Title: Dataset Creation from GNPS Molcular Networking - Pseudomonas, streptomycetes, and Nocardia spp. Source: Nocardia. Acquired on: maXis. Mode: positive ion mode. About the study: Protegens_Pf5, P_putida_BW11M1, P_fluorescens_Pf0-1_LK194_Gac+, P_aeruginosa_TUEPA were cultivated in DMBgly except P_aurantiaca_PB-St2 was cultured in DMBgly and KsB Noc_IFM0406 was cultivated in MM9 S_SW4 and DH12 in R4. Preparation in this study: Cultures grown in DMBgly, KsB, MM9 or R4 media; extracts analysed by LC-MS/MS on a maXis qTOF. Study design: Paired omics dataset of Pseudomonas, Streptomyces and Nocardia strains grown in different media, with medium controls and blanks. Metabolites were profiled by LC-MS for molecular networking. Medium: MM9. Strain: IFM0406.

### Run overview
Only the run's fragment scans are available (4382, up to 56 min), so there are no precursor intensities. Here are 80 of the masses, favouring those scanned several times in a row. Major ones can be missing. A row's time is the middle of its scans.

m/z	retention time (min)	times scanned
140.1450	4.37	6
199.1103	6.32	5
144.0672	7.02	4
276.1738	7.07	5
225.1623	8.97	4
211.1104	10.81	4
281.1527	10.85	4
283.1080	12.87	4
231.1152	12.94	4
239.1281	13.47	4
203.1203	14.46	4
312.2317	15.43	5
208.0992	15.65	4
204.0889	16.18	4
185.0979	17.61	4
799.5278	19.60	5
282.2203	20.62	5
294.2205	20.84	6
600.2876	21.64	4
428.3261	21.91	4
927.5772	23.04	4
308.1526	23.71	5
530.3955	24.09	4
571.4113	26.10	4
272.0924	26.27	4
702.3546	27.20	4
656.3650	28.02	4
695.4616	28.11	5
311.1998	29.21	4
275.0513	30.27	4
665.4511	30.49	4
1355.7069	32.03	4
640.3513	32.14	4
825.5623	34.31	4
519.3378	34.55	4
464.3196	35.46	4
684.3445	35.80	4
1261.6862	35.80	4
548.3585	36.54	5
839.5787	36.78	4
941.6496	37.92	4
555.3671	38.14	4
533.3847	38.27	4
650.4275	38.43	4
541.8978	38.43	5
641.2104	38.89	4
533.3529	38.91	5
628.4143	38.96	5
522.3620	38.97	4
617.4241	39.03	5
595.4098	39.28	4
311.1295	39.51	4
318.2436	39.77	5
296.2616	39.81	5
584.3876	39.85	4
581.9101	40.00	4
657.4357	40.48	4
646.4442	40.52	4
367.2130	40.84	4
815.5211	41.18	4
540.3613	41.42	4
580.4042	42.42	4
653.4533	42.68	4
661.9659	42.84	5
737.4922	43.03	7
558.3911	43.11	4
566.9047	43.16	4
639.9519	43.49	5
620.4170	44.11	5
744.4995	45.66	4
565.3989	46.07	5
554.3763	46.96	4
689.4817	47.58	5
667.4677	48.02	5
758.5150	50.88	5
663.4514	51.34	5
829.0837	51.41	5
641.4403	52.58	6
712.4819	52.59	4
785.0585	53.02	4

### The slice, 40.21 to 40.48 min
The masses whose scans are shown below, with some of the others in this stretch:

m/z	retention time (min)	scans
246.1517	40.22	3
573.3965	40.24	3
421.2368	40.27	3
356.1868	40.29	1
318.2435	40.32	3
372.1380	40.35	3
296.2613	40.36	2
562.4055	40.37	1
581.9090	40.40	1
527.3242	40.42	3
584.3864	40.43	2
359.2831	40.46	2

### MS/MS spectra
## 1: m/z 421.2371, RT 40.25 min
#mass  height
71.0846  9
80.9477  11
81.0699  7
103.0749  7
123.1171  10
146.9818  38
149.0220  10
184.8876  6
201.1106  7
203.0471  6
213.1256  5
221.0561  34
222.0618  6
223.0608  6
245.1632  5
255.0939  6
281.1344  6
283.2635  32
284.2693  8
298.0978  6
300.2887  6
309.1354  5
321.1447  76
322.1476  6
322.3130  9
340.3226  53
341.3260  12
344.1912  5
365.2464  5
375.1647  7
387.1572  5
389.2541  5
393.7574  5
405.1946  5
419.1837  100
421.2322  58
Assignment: Tentative composition C18H39NaO7P+.

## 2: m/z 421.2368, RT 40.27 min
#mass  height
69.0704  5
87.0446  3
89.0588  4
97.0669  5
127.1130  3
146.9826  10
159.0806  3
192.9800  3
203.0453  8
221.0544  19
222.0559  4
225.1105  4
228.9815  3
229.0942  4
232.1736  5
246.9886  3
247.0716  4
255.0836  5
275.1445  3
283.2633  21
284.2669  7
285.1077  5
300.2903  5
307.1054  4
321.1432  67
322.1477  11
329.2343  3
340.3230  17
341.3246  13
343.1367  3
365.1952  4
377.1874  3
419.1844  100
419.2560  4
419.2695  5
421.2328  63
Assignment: Tentative composition C18H39NaO7P+.

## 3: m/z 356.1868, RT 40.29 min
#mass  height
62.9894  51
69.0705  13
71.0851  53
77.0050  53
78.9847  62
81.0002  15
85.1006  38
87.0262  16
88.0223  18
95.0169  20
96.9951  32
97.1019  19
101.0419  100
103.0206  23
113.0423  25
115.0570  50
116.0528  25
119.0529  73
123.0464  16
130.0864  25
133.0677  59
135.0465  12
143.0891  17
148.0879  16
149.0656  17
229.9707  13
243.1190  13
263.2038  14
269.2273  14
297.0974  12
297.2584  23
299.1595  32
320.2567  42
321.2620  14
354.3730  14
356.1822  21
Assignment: Low-mass fragments fit 97.1019 C7H13+, 85.1006 C6H13+, 71.0851 C5H11+, 69.0705 C5H9+. Formula: undetermined. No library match.

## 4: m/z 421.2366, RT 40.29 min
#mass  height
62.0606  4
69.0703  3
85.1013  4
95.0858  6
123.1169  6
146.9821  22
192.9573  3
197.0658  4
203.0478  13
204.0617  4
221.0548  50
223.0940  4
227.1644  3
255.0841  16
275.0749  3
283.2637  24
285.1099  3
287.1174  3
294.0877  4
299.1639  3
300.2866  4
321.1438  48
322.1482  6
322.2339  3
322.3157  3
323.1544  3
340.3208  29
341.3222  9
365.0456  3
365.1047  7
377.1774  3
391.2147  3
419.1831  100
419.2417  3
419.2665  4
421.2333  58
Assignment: Composition C18H39NaO7P+; not identified further.

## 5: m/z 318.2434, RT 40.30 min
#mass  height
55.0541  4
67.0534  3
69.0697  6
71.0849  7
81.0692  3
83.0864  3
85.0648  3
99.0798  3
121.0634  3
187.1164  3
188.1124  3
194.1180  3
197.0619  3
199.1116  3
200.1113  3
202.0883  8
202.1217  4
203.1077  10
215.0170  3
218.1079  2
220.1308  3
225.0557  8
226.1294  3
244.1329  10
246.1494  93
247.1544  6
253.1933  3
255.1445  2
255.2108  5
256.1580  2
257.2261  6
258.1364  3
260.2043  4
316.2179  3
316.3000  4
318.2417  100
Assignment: Composition C18H33NNaO2+; not identified further. Another ion of the same compound would help confirm this.

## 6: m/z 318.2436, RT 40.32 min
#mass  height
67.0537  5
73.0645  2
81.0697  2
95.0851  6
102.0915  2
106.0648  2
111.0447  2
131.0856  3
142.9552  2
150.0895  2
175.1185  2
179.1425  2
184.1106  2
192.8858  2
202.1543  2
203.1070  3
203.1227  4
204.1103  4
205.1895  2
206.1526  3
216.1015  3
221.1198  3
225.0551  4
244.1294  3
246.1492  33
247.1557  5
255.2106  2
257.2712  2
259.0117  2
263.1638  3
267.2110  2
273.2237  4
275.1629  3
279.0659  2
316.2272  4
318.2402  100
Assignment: Composition C18H33NNaO2+; not identified further. Another ion of the same compound would help confirm this.

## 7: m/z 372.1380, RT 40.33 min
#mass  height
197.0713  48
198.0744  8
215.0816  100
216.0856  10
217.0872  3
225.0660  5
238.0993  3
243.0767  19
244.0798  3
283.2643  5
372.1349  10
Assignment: [M+H]+ of C22H17N3O3; a weak lead is COc1ccc2[nH]cc(C(=O)c3nccc4c3[nH]c3ccc(OC)cc34)c2c1 or something close to it. Confidence 0.52.
Structure candidates for C22H17N3O3 [M+H]+, most likely first: COc1ccc2[nH]cc(C(=O)c3nccc4c3[nH]c3ccc(OC)cc34)c2c1 (0.41); Trigonostemine B, COc1ccc2c(C(=O)c3nccc4c3[nH]c3cc(OC)ccc34)c[nH]c2c1 (0.10); something else (0.49)
Fragment ions: 197.0713: C12H9N2O+; 215.0816: C12H11N2O2+; 225.0660: C13H9N2O2+; 243.0767: C13H11N2O3+; 372.1349: C22H18N3O3+ (precursor)

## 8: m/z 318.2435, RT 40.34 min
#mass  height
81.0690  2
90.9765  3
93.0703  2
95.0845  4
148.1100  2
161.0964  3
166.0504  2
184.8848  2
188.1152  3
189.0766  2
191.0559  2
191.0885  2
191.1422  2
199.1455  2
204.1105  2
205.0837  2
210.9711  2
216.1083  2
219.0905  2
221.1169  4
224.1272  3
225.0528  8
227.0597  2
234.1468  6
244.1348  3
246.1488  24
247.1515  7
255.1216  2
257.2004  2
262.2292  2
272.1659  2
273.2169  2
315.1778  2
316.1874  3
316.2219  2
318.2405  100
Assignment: Composition C18H33NNaO2+; not identified further. Another ion of the same compound would help confirm this.

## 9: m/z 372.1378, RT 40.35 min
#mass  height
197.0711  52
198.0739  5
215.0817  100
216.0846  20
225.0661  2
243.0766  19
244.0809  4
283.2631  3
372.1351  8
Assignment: [M+H]+ of C22H17N3O3; a weak lead is COc1ccc2[nH]cc(C(=O)c3nccc4c3[nH]c3ccc(OC)cc34)c2c1 or something close to it. Confidence 0.52.
Structure candidates for C22H17N3O3 [M+H]+, most likely first: COc1ccc2[nH]cc(C(=O)c3nccc4c3[nH]c3ccc(OC)cc34)c2c1 (0.41); Trigonostemine B, COc1ccc2c(C(=O)c3nccc4c3[nH]c3cc(OC)ccc34)c[nH]c2c1 (0.10); something else (0.49)
Fragment ions: 197.0711: C12H9N2O+; 215.0817: C12H11N2O2+; 243.0766: C13H11N2O3+; 372.1351: C22H18N3O3+ (precursor)

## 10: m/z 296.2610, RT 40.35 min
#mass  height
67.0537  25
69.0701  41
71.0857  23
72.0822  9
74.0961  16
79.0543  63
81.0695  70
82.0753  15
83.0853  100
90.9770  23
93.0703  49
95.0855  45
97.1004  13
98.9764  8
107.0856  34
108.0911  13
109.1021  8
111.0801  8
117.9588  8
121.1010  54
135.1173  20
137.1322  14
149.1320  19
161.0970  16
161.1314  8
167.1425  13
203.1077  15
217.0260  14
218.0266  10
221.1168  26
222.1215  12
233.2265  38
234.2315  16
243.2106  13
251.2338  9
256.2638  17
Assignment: Composition C18H34NO2+; not identified further. Confidence 0.98.
Fragment ions: 67.0537: C5H7+; 69.0701: C5H9+; 71.0857: C5H11+; 74.0961: C4H12N+; 79.0543: C6H7+; 81.0695: C6H9+; 83.0853: C6H11+; 93.0703: C7H9+; 95.0855: C7H11+; 97.1004: C7H13+; 107.0856: C8H11+; 109.1021: C8H13+; 111.0801: C7H11O+; 121.1010: C9H13+; 135.1173: C10H15+; 137.1322: C10H17+; 149.1320: C11H17+; 161.0970: C11H13O+; 161.1314: C12H17+; 167.1425: C11H19O+; 233.2265: C17H29+ loss of CH5NO2; 243.2106: C18H27+ loss of 2 H2O + NH3

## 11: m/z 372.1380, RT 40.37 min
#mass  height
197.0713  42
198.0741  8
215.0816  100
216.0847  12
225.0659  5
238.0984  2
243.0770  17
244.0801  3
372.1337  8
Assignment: [M+H]+ of C22H17N3O3; a weak lead is COc1ccc2[nH]cc(C(=O)c3nccc4c3[nH]c3ccc(OC)cc34)c2c1 or something close to it. Confidence 0.52.
Structure candidates for C22H17N3O3 [M+H]+, most likely first: COc1ccc2[nH]cc(C(=O)c3nccc4c3[nH]c3ccc(OC)cc34)c2c1 (0.41); Trigonostemine B, COc1ccc2c(C(=O)c3nccc4c3[nH]c3cc(OC)ccc34)c[nH]c2c1 (0.10); something else (0.49)
Fragment ions: 197.0713: C12H9N2O+; 215.0816: C12H11N2O2+; 225.0659: C13H9N2O2+; 243.0770: C13H11N2O3+; 372.1337: C22H18N3O3+ (precursor)

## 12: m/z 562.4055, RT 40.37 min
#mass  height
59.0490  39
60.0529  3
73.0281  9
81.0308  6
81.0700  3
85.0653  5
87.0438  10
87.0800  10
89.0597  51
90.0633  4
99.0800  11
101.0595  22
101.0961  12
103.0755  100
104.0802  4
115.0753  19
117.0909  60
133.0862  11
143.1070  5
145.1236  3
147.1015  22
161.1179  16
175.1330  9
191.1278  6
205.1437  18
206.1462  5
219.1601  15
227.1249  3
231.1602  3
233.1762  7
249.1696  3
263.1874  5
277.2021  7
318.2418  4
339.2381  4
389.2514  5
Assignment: Low-mass fragments fit 161.1179 C8H17O3+, 89.0597 C4H9O2+, 87.0438 C4H7O2+, 73.0281 C3H5O2+, 59.0490 C3H7O+. Often a marker: 89.0597 (polyethylene glycol unit); isomers are possible. Formula: undetermined. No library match.

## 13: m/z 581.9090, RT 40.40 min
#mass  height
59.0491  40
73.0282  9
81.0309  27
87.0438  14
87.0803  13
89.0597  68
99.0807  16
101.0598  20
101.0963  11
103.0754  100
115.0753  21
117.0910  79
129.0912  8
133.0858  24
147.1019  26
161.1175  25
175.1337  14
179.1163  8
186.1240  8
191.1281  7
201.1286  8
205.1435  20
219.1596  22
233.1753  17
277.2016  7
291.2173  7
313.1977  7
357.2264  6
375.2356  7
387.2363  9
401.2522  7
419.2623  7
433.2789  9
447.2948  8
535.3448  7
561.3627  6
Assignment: Low-mass fragments fit 89.0597 C4H9O2+, 87.0438 C4H7O2+, 73.0282 C3H5O2+, 59.0491 C3H7O+. Often a marker: 89.0597 (polyethylene glycol unit); isomers are possible. Formula: undetermined. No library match.

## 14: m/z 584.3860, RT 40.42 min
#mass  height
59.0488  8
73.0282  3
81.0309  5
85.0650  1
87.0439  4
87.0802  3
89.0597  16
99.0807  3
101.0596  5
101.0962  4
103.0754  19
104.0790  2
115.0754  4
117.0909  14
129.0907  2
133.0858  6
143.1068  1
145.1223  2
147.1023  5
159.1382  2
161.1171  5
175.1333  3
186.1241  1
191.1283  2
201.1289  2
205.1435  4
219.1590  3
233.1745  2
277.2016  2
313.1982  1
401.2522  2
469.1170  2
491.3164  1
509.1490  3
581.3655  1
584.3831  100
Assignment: Low-mass fragments fit 147.1023 C7H15O3+, 89.0597 C4H9O2+, 87.0439 C4H7O2+, 73.0282 C3H5O2+, 59.0488 C3H7O+. Often a marker: 89.0597 (polyethylene glycol unit); isomers are possible. Candidate ion formulas, none certain: C31H54NO9+, score 0.41. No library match.

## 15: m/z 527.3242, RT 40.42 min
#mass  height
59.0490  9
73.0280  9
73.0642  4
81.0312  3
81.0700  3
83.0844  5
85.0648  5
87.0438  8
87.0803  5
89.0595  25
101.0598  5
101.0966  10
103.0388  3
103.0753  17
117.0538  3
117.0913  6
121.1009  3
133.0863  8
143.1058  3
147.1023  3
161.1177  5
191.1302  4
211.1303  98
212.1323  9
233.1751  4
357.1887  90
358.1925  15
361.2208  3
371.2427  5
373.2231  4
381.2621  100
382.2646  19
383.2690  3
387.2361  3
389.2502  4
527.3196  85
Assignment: [M+Na]+ of C26H48O9; probably Rha-C10-C10, CCCCCCCC(CC(=O)O)OC(=O)CC(CCCCCCC)OC1OC(C)C(O)C(O)C1O or a near isomer. Confidence 0.86.
Structure candidates for C26H48O9 [M+Na]+, most likely first: Rha-C10-C10, CCCCCCCC(CC(=O)O)OC(=O)CC(CCCCCCC)OC1OC(C)C(O)C(O)C1O (0.30); something else (0.70)
Fragment ions: 59.0490: C3H7O+; 73.0280: C3H5O2+; 83.0844: C6H11+; 85.0648: C5H9O+; 87.0438: C4H7O2+; 87.0803: C5H11O+; 89.0595: C4H9O2+; 101.0598: C5H9O2+; 101.0966: C6H13O+; 103.0753: C5H11O2+; 117.0913: C6H13O2+; 133.0863: C6H13O3+; 161.1177: C8H17O3+; 211.1303: C10H20NaO3+; 373.2231: C19H33O7+; 381.2621: C20H38NaO5+; 527.3196: C26H48NaO9+ (precursor)

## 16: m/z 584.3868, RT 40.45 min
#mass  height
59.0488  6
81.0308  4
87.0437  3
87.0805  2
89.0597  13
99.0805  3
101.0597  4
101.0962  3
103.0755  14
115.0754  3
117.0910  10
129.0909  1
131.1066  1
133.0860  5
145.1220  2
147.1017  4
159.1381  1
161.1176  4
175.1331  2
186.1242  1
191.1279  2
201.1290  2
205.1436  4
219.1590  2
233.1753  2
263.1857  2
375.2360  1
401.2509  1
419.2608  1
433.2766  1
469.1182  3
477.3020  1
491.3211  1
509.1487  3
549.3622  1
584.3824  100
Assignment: Low-mass fragments fit 89.0597 C4H9O2+, 87.0437 C4H7O2+, 59.0488 C3H7O+. Often a marker: 89.0597 (polyethylene glycol unit); isomers are possible. Candidate ion formulas, none certain: C31H54NO9+, score 0.16. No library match.

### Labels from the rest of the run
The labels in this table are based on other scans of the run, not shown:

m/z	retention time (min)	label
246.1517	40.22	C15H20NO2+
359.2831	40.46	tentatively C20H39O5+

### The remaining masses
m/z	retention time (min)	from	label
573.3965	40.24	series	likely a PEG-type polymer or detergent, in a series 44.026 Da apart in neutral mass
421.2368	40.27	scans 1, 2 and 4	tentatively C18H39NaO7P+
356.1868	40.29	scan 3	unknown
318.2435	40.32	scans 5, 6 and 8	probably C18H33NNaO2+
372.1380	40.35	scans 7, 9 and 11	tentatively COc1ccc2[nH]cc(C(=O)c3nccc4c3[nH]c3ccc(OC)cc34)c2c1 or an isomer, C22H17N3O3 [M+H]+
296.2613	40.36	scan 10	C18H34NO2+
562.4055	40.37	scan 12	unknown
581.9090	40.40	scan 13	unknown
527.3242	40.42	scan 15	likely Rha-C10-C10 or an isomer, C26H48O9 [M+Na]+
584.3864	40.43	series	likely a PEG-type polymer or detergent, in a series 44.026 Da apart in neutral mass